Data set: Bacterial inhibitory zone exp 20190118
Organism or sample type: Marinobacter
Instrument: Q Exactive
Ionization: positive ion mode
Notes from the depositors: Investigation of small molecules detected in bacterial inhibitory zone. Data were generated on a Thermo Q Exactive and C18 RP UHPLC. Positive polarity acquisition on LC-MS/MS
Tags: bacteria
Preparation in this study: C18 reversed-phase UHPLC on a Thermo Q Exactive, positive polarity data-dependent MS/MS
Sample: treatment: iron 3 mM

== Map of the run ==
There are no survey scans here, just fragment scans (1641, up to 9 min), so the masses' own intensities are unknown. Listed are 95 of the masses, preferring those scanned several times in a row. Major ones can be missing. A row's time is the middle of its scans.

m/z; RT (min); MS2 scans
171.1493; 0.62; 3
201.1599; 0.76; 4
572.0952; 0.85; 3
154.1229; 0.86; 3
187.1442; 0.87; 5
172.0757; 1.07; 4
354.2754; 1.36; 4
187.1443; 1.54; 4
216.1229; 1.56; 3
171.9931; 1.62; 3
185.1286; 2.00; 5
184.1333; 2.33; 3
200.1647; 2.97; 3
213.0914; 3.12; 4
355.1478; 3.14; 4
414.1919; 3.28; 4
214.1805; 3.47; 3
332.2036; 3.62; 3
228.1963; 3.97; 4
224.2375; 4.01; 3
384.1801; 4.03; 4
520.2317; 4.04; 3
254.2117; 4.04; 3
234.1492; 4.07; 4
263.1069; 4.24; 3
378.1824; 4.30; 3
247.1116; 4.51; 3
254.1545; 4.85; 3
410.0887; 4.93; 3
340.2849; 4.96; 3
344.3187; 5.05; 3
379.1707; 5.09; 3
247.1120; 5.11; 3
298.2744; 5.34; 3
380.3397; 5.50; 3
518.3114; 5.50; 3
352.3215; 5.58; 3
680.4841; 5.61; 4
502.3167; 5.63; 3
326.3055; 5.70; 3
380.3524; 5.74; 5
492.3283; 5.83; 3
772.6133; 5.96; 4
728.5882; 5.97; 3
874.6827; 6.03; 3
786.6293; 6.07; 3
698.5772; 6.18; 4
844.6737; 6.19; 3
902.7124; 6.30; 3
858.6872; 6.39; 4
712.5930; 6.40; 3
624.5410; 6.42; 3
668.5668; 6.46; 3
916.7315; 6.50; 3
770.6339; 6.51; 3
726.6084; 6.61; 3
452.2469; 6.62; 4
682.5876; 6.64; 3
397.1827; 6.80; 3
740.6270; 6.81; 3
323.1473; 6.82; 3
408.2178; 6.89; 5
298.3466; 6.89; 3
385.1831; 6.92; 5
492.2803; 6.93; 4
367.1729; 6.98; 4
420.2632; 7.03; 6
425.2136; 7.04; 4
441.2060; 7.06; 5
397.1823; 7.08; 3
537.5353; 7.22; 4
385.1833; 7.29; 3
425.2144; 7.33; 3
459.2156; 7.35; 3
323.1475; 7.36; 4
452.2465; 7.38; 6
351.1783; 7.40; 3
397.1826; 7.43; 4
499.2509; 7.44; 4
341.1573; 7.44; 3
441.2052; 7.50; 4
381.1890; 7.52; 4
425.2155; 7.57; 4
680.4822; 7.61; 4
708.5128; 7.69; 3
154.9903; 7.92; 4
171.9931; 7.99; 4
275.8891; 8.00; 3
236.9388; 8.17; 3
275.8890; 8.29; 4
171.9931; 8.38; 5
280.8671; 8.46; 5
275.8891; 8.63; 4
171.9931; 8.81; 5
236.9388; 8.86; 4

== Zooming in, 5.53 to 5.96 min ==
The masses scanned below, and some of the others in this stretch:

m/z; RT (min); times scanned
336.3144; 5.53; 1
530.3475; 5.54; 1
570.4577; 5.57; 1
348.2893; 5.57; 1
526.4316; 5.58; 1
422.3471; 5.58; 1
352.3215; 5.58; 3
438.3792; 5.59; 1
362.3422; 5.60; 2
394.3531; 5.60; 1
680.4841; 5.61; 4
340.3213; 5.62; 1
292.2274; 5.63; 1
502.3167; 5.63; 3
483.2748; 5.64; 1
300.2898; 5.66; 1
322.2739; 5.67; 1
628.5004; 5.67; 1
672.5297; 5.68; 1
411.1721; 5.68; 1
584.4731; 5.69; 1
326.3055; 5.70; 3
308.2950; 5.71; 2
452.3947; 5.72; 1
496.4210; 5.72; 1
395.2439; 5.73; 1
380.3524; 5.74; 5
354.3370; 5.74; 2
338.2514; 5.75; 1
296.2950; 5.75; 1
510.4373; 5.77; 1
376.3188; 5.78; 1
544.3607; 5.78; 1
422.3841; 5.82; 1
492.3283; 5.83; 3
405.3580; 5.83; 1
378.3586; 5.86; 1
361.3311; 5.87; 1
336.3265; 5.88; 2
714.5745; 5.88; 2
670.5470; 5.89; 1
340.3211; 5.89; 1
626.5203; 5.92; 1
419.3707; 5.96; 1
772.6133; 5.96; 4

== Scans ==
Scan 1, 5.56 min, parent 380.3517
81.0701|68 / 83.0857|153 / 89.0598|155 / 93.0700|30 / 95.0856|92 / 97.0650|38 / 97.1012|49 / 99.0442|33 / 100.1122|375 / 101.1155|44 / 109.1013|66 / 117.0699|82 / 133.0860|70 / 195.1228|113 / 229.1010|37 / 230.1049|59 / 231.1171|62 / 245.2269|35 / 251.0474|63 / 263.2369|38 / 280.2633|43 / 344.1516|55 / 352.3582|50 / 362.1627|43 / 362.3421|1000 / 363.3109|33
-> Ion C24H46NO2+, likely [M+H]+ of C24H45NO2; structure open. Estimated probability 0.87.
Peaks:
  81.0701 C6H9+
  83.0857 C6H11+
  95.0856 C7H11+
  97.1012 C7H13+
  100.1122 C6H14N+
  109.1013 C8H13+
  117.0699 C9H9+
  280.2633 C18H34NO+
  352.3582 C23H46NO+ (loss of CO)
  362.3421 C24H44NO+ (loss of H2O)

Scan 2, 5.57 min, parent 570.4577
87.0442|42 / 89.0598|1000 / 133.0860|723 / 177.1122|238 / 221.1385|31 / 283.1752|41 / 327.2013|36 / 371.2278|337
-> Ion C29H64NO9+, likely [M+NH4]+ of C29H60O9; structure open. Estimated probability 0.96. Likely class: Organooxygen compounds.
Chance of each structure for C29H60O9 [M+NH4]+:
  CCCCCCCCCCCC(C)OCCOCCOCCOCCOCCOCCOCCOCCO: 0.26
  CCCCCCCCCCCCCOCCOCCOCCOCCOCCOCCOCCOCCO: 0.14
  CCCCCCCCCCC(CC)OCCOCCOCCOCCOCCOCCOCCOCCO (in silico): 0.04
  CCCCCCC(CCCCCC)OCCOCCOCCOCCOCCOCCOCCOCCO (in silico): 0.03
  something else: 0.53
Peaks:
  87.0442 C4H7O2+
  89.0598 C4H9O2+
  133.0860 C6H13O3+
  177.1122 C8H17O4+
  283.1752 C12H27O7+
  371.2278 C16H35O9+

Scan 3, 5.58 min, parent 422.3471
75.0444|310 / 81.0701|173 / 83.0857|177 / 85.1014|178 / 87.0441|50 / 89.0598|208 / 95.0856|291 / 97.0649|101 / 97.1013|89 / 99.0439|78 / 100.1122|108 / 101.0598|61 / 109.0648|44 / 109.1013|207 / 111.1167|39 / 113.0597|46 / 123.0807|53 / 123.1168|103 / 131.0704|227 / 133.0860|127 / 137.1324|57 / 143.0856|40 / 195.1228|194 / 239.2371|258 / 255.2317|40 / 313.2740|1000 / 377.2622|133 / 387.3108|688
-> Ion C22H48NO6+, likely [M+NH4]+ of C22H44O6; structure open. Estimated probability 0.96. Likely class: Glycerolipids.
Chance of each structure for C22H44O6 [M+NH4]+:
  [3-(2,3-dihydroxypropoxy)-2-hydroxypropyl] hexadecanoate, CCCCCCCCCCCCCCCC(=O)OCC(O)COCC(O)CO: 0.44
  CC(C)CCCCCCCCCCCCC(=O)OCC(O)COCC(O)CO: 0.05
  [2-(2,3-dihydroxypropoxy)-3-hydroxypropyl] hexadecanoate, CCCCCCCCCCCCCCCC(=O)OCC(CO)OCC(O)CO: 0.04
  CCCCCCCCCCCCCCCC(=O)OC(CO)COCC(O)CO (in silico): 0.03
  something else: 0.44
Peaks:
  75.0444 C3H7O2+
  81.0701 C6H9+
  83.0857 C6H11+
  85.1014 C6H13+
  87.0441 C4H7O2+
  95.0856 C7H11+
  97.0649 C6H9O+
  97.1013 C7H13+
  99.0439 C5H7O2+
  101.0598 C5H9O2+
  109.0648 C7H9O+
  109.1013 C8H13+
  113.0597 C6H9O2+
  123.1168 C9H15+
  131.0704 C6H11O3+
  137.1324 C10H17+
  143.0856 C11H11+
  195.1228 C8H19O5+
  313.2740 C19H37O3+
  387.3108 C22H43O5+ (loss of H2O + NH3)

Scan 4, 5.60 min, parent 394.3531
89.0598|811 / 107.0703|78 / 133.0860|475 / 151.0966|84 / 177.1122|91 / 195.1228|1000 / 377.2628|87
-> Ion C21H48NO5+, likely [M+NH4]+ of C21H44O5; structure open. Estimated probability 0.98. Likely class: Organooxygen compounds.
Chance of each structure for C21H44O5 [M+NH4]+:
  2-[2-[2-(2-tridecoxyethoxy)ethoxy]ethoxy]ethanol, CCCCCCCCCCCCCOCCOCCOCCOCCO: 0.13
  2-[2-[2-(2-tridecan-7-yloxyethoxy)ethoxy]ethoxy]ethanol, CCCCCCC(CCCCCC)OCCOCCOCCOCCO: 0.06
  CCCCCCCCCCCC(C)OCCOCCOCCOCCO (in silico): 0.04
  something else: 0.77
Peaks:
  107.0703 C4H11O3+
  151.0966 C6H15O4+
  195.1228 C8H19O5+

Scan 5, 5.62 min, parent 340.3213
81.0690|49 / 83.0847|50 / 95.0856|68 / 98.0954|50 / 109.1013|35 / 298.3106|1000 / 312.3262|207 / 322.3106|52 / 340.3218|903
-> The ion is C21H42NO2+. Estimated probability 1.00.
Chance of each structure for C21H41NO2 [M+H]+:
  N-acetyl-N-methyloctadecanamide, CCCCCCCCCCCCCCCCCC(=O)N(C)C(C)=O: 0.10
  something else: 0.90
Peaks:
  81.0690 C6H9+
  83.0847 C6H11+
  95.0856 C7H11+
  298.3106 C19H40NO+ (loss of C2H2O)
  312.3262 C20H42NO+ (loss of CO)
  322.3106 C21H40NO+ (loss of H2O)
  340.3218 C21H42NO2+ (precursor)

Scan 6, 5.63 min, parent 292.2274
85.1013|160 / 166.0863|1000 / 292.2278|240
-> Ion C18H30NO2+, likely [M+H]+ of C18H29NO2; structure open. Estimated probability 0.98.
Chance of each structure for C18H29NO2 [M+H]+:
  2-(nonan-2-ylamino)-3-phenylpropanoic acid, CCCCCCCC(C)NC(Cc1ccccc1)C(=O)O: 0.24
  something else: 0.76
Peaks:
  85.1013 C6H13+
  166.0863 C9H12NO2+
  292.2278 C18H30NO2+ (precursor)

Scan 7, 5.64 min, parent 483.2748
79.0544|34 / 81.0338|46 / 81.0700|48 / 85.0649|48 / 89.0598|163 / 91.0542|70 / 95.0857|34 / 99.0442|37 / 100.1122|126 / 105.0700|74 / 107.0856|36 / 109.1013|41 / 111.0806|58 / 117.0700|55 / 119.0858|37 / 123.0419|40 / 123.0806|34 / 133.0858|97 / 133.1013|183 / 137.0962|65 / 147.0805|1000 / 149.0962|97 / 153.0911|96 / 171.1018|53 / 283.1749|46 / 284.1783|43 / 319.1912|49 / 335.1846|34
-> By mass alone: 171.1018 C9H15O3+, 149.0962 C10H13O+, 137.0962 C9H13O+, 133.1013 C10H13+, 133.0858 C6H13O3+, 117.0700 C9H9+, 111.0806 C7H11O+, 105.0700 C8H9+, 100.1122 C6H14N+, 91.0542 C7H7+, 89.0598 C4H9O2+. No formula scored well. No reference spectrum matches.

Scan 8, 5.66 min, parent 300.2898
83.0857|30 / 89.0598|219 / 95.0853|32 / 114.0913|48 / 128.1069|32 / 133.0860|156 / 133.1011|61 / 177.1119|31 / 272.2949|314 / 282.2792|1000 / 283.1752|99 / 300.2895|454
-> The ion is C18H38NO2+. Possibly formed in the source. Estimated probability 0.99.
Peaks:
  114.0913 C6H12NO+
  133.1011 C10H13+
  272.2949 C17H38NO+ (loss of CO)
  282.2792 C18H36NO+ (loss of H2O)
  300.2895 C18H38NO2+ (precursor)

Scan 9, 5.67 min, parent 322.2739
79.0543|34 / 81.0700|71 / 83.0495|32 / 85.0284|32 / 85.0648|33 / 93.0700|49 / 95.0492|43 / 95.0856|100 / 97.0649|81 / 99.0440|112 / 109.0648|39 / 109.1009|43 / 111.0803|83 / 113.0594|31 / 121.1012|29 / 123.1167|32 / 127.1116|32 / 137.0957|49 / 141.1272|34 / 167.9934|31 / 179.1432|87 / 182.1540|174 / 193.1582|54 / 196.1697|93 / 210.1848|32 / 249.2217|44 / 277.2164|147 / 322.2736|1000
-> Ion formula probably C20H36NO2+. This ion alone may not settle the call. Estimated probability 0.64.
Peaks:
  79.0543 C6H7+
  81.0700 C6H9+
  83.0495 C5H7O+
  85.0284 C4H5O2+
  85.0648 C5H9O+
  93.0700 C7H9+
  95.0492 C6H7O+
  95.0856 C7H11+
  97.0649 C6H9O+
  99.0440 C5H7O2+
  109.0648 C7H9O+
  109.1009 C8H13+
  111.0803 C7H11O+
  113.0594 C6H9O2+
  121.1012 C9H13+
  123.1167 C9H15+
  127.1116 C8H15O+
  137.0957 C9H13O+
  141.1272 C9H17O+
  179.1432 C12H19O+
  182.1540 C11H20NO+
  193.1582 C13H21O+
  196.1697 C12H22NO+
  210.1848 C13H24NO+
  249.2217 C17H29O+ (loss of C3H7NO)
  277.2164 C18H29O2+ (loss of C2H7N)
  322.2736 C20H36NO2+ (precursor)

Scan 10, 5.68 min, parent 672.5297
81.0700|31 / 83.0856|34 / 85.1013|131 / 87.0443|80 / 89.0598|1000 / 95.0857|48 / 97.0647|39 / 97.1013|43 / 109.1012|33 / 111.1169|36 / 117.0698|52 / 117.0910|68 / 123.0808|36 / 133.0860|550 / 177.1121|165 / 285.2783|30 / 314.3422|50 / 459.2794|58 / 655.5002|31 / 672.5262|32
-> Ion C34H74NO11+, likely [M+NH4]+ of C34H70O11; structure open. Estimated probability 0.88. Likely class: Organooxygen compounds.
Chance of each structure for C34H70O11 [M+NH4]+:
  CCCCCCCCCCCCCCOCCOCCOCCOCCOCCOCCOCCOCCOCCOCCO: 0.28
  CCCCCCCCCCCCC(C)OCCOCCOCCOCCOCCOCCOCCOCCOCCOCCO (in silico): 0.05
  something else: 0.67
Peaks:
  85.1013 C6H13+
  87.0443 C4H7O2+
  89.0598 C4H9O2+
  95.0857 C7H11+
  97.1013 C7H13+
  117.0698 C9H9+
  117.0910 C6H13O2+
  133.0860 C6H13O3+
  177.1121 C8H17O4+
  314.3422 C20H44NO+
  459.2794 C20H43O11+
  672.5262 C34H74NO11+ (precursor)

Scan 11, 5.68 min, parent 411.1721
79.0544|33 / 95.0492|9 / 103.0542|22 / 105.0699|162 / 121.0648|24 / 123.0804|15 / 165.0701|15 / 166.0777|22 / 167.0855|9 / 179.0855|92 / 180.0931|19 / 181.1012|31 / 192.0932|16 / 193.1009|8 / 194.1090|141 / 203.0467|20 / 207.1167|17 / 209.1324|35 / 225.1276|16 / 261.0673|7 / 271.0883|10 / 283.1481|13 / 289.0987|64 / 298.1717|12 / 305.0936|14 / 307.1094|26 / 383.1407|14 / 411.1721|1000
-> Ion C24H28O4P+, likely [M+H]+ of C24H27O4P; structure open. Estimated probability 1.00. Likely class: Organic phosphoric acids and derivatives.
Peaks:
  79.0544 C6H7+
  95.0492 C6H7O+
  103.0542 C8H7+
  105.0699 C8H9+
  121.0648 C8H9O+
  165.0701 C13H9+
  166.0777 C13H10+•
  167.0855 C13H11+
  179.0855 C14H11+
  180.0931 C14H12+•
  181.1012 C14H13+
  193.1009 C15H13+
  194.1090 C15H14+•
  203.0467 C8H12O4P+
  207.1167 C16H15+
  209.1324 C16H17+
  225.1276 C16H17O+
  261.0673 C14H14O3P+
  283.1481 C22H19+
  289.0987 C16H18O3P+
  305.0936 C16H18O4P+
  307.1094 C16H20O4P+
  383.1407 C22H24O4P+ (loss of C2H4)
  411.1721 C24H28O4P+ (precursor)

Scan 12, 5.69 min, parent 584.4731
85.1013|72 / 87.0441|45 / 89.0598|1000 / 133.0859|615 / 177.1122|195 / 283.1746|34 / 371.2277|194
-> Tentatively CCCCCCCCCCCCCCOCCOCCOCCOCCOCCOCCOCCOCCO or a related isomer (C30H62O9, [M+NH4]+). Estimated probability 0.59. Likely class: Organooxygen compounds.
Peaks:
  85.1013 C6H13+
  87.0441 C4H7O2+
  89.0598 C4H9O2+
  133.0859 C6H13O3+
  177.1122 C8H17O4+
  371.2277 C16H35O9+

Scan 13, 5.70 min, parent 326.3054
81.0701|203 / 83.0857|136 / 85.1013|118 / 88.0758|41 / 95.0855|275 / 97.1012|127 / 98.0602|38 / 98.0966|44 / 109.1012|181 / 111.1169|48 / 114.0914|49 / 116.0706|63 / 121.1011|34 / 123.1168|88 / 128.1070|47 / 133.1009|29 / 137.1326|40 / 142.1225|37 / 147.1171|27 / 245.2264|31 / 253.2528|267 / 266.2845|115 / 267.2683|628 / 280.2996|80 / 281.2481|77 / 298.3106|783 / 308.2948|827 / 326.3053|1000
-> Ion C20H40NO2+, likely [M+H]+ of C20H39NO2; structure open. Estimated probability 0.86.
Peaks:
  81.0701 C6H9+
  83.0857 C6H11+
  85.1013 C6H13+
  88.0758 C4H10NO+
  95.0855 C7H11+
  97.1012 C7H13+
  98.0602 C5H8NO+
  98.0966 C6H12N+
  109.1012 C8H13+
  111.1169 C8H15+
  114.0914 C6H12NO+
  116.0706 C5H10NO2+
  121.1011 C9H13+
  123.1168 C9H15+
  128.1070 C7H14NO+
  137.1326 C10H17+
  142.1225 C8H16NO+
  253.2528 C17H33O+ (loss of C3H7NO)
  266.2845 C18H36N+ (loss of C2H4O2)
  267.2683 C18H35O+ (loss of C2H5NO)
  280.2996 C19H38N+ (loss of CH2O2)
  281.2481 C18H33O2+ (loss of C2H7N)
  298.3106 C19H40NO+ (loss of CO)
  308.2948 C20H38NO+ (loss of H2O)
  326.3053 C20H40NO2+ (precursor)

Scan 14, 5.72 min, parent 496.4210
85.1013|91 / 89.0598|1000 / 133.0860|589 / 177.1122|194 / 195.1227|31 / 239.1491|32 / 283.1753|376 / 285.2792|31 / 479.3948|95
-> Ion C26H58NO7+, likely [M+NH4]+ of C26H54O7; structure open. Estimated probability 0.91. Likely class: Organooxygen compounds.
Peaks:
  85.1013 C6H13+
  283.1753 C12H27O7+
  479.3948 C26H55O7+ (loss of NH3)

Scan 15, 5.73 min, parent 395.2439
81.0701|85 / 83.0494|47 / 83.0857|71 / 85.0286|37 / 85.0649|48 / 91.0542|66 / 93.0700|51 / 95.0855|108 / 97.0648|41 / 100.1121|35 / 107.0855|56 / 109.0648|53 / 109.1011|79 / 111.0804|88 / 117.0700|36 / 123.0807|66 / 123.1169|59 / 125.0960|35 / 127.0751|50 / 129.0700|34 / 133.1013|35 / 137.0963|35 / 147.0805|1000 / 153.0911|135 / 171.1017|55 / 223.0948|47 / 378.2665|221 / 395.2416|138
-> Ion formula probably C22H35O6+. This spectrum alone may not be enough to confirm it. Estimated probability 0.61.
Peaks:
  81.0701 C6H9+
  83.0494 C5H7O+
  83.0857 C6H11+
  85.0649 C5H9O+
  91.0542 C7H7+
  93.0700 C7H9+
  95.0855 C7H11+
  97.0648 C6H9O+
  107.0855 C8H11+
  109.0648 C7H9O+
  109.1011 C8H13+
  111.0804 C7H11O+
  123.1169 C9H15+
  127.0751 C7H11O2+
  147.0805 C10H11O+
  153.0911 C9H13O2+
  171.1017 C9H15O3+
  395.2416 C22H35O6+ (precursor)

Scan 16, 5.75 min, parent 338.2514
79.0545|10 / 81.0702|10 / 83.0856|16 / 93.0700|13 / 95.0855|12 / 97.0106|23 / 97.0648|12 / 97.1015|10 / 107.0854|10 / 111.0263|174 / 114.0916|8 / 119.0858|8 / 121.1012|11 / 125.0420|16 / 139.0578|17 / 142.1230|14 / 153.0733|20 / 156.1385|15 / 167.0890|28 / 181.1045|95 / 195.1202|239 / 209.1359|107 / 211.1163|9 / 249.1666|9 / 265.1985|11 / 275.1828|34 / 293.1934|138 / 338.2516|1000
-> The ion is C20H36NOS+. Estimated probability 1.00. Likely class: Fatty Acyls.
Peaks:
  79.0545 C6H7+
  81.0702 C6H9+
  83.0856 C6H11+
  93.0700 C7H9+
  95.0855 C7H11+
  97.0106 C5H5S+
  97.0648 C6H9O+
  97.1015 C7H13+
  107.0854 C8H11+
  111.0263 C6H7S+
  121.1012 C9H13+
  125.0420 C7H9S+
  139.0578 C8H11S+
  142.1230 C8H16NO+
  153.0733 C9H13S+
  156.1385 C9H18NO+
  167.0890 C10H15S+
  181.1045 C11H17S+
  195.1202 C12H19S+
  209.1359 C13H21S+
  265.1985 C17H29S+ (loss of C3H7NO)
  275.1828 C18H27S+
  293.1934 C18H29OS+ (loss of C2H7N)
  338.2516 C20H36NOS+ (precursor)

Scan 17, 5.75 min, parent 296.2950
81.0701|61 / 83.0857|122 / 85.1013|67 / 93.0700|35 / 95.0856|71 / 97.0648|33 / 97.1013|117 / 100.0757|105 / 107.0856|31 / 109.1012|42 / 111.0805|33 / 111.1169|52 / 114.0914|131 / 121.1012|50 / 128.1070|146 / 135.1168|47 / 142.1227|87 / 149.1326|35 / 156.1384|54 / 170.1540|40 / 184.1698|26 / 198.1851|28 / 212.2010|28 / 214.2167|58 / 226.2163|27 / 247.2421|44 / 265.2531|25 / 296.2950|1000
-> Ion C19H38NO+, likely [M+H]+ of C19H37NO; structure open. Estimated probability 0.79.
Peaks:
  81.0701 C6H9+
  83.0857 C6H11+
  85.1013 C6H13+
  93.0700 C7H9+
  95.0856 C7H11+
  97.0648 C6H9O+
  97.1013 C7H13+
  100.0757 C5H10NO+
  107.0856 C8H11+
  109.1012 C8H13+
  111.0805 C7H11O+
  111.1169 C8H15+
  114.0914 C6H12NO+
  121.1012 C9H13+
  128.1070 C7H14NO+
  135.1168 C10H15+
  142.1227 C8H16NO+
  149.1326 C11H17+
  156.1384 C9H18NO+
  170.1540 C10H20NO+
  184.1698 C11H22NO+
  198.1851 C12H24NO+ (loss of C7H14)
  212.2010 C13H26NO+ (loss of C6H12)
  214.2167 C13H28NO+ (loss of C6H10)
  226.2163 C14H28NO+ (loss of C5H10)
  247.2421 C18H31+
  265.2531 C18H33O+ (loss of CH5N)
  296.2950 C19H38NO+ (precursor)

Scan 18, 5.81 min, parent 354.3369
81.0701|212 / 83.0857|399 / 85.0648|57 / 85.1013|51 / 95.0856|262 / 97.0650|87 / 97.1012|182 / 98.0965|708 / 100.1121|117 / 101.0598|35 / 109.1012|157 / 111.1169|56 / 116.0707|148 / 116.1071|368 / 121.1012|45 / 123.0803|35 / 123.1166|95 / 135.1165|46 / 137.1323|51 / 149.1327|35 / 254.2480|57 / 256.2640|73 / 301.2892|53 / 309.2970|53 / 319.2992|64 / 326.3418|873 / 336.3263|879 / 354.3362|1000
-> Ion C22H44NO2+, likely [M+H]+ of C22H43NO2; structure open. Estimated probability 0.85.
Peaks:
  81.0701 C6H9+
  83.0857 C6H11+
  85.0648 C5H9O+
  85.1013 C6H13+
  95.0856 C7H11+
  97.0650 C6H9O+
  97.1012 C7H13+
  98.0965 C6H12N+
  100.1121 C6H14N+
  109.1012 C8H13+
  111.1169 C8H15+
  116.0707 C5H10NO2+
  116.1071 C6H14NO+
  121.1012 C9H13+
  123.1166 C9H15+
  135.1165 C10H15+
  137.1323 C10H17+
  254.2480 C16H32NO+
  256.2640 C16H34NO+ (loss of C6H10O)
  301.2892 C22H37+ (loss of 2 H2O + NH3)
  319.2992 C22H39O+ (loss of H2O + NH3)
  326.3418 C21H44NO+ (loss of CO)
  336.3263 C22H42NO+ (loss of H2O)
  354.3362 C22H44NO2+ (precursor)

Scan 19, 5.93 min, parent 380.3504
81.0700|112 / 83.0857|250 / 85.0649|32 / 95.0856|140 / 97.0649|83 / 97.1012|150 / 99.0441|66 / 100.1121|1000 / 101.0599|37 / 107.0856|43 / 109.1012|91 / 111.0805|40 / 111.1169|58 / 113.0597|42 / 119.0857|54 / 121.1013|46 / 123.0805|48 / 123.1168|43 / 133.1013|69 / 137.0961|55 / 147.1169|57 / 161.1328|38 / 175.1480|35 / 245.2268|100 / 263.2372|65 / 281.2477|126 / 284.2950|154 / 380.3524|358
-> Ion C24H46NO2+, likely [M+H]+ of C24H45NO2; structure open. Estimated probability 0.85.
Peaks:
  81.0700 C6H9+
  83.0857 C6H11+
  95.0856 C7H11+
  97.0649 C6H9O+
  97.1012 C7H13+
  99.0441 C5H7O2+
  100.1121 C6H14N+
  107.0856 C8H11+
  109.1012 C8H13+
  111.0805 C7H11O+
  111.1169 C8H15+
  113.0597 C6H9O2+
  119.0857 C9H11+
  121.1013 C9H13+
  123.1168 C9H15+
  133.1013 C10H13+
  137.0961 C9H13O+
  147.1169 C11H15+
  263.2372 C18H31O+
  281.2477 C18H33O2+ (loss of C6H13N)
  284.2950 C18H38NO+ (loss of C6H8O)
  380.3524 C24H46NO2+ (precursor)

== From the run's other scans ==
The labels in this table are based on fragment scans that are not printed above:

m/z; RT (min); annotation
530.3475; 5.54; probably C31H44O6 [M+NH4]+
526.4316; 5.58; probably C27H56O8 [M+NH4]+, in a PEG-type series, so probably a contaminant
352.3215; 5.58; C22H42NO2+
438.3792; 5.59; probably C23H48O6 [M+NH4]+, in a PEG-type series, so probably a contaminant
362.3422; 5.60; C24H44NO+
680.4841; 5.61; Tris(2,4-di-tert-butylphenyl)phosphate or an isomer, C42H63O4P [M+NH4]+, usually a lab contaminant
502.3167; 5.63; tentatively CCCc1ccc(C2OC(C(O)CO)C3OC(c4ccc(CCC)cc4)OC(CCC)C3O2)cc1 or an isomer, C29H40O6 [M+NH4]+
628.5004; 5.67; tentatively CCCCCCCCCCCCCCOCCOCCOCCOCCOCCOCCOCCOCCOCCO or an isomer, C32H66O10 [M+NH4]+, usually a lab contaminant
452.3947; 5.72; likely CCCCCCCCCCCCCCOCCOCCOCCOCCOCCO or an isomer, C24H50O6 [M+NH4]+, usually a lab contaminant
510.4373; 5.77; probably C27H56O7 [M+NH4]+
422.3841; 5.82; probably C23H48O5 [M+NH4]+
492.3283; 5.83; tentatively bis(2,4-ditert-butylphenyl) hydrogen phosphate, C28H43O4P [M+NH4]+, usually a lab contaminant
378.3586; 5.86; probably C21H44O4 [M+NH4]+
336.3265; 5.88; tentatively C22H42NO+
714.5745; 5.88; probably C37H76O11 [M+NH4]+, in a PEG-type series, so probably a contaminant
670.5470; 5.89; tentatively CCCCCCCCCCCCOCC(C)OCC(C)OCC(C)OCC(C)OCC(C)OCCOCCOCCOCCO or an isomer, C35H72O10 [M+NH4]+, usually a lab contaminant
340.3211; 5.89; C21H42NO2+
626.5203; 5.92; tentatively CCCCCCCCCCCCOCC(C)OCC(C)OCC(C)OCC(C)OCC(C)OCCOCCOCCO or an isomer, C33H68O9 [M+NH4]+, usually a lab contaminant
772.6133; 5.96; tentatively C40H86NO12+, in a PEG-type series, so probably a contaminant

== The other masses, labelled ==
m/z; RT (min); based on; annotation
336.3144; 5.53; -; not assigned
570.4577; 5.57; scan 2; probably C29H60O9 [M+NH4]+, in a PEG-type series, so probably a contaminant
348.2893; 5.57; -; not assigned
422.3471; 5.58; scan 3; probably C22H44O6 [M+NH4]+
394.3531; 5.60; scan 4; probably C21H44O5 [M+NH4]+, in a PEG-type series, so probably a contaminant
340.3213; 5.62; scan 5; C21H42NO2+
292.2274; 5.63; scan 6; probably C18H29NO2 [M+H]+
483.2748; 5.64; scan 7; not assigned
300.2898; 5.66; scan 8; C18H38NO2+
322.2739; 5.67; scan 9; tentatively C20H36NO2+
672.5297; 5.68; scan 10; probably C34H70O11 [M+NH4]+
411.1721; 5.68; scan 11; probably C24H27O4P [M+H]+
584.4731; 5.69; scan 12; tentatively CCCCCCCCCCCCCCOCCOCCOCCOCCOCCOCCOCCOCCO or an isomer, C30H62O9 [M+NH4]+, usually a lab contaminant
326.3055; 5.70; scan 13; probably C20H39NO2 [M+H]+
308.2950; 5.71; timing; probably [M+H-H2O]+ of the molecule that gives 326.3055 (C20H39NO2)
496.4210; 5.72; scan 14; probably C26H54O7 [M+NH4]+, in a PEG-type series, so probably a contaminant
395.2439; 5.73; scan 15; tentatively C22H35O6+
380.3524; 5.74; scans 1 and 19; probably C24H45NO2 [M+H]+
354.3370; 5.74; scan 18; probably C22H43NO2 [M+H]+
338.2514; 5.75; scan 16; C20H36NOS+
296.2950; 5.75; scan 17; probably C19H37NO [M+H]+
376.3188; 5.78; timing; probably [M+Na]+ of the molecule that gives 354.3370 (C22H43NO2)
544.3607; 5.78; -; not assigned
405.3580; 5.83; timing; probably [M+H]+ of the molecule that gives 422.3841 (C23H48O5)
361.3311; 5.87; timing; probably [M+H]+ of the molecule that gives 378.3586 (C21H44O4)
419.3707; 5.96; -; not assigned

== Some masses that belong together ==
- At 5.70 min, 2 masses probably come from one molecule, C20H39NO2: 326.3055 [M+H]+ and 308.2950 [M+H-H2O]+.
- At 5.74 min, 2 masses probably come from one molecule, C22H43NO2: 354.3370 [M+H]+ and 376.3188 [M+Na]+.
- At 5.82 min, 2 masses probably come from one molecule, C23H48O5: 422.3841 [M+NH4]+ and 405.3580 [M+H]+.
- At 5.86 min, 2 masses probably come from one molecule, C21H44O4: 378.3586 [M+NH4]+ and 361.3311 [M+H]+.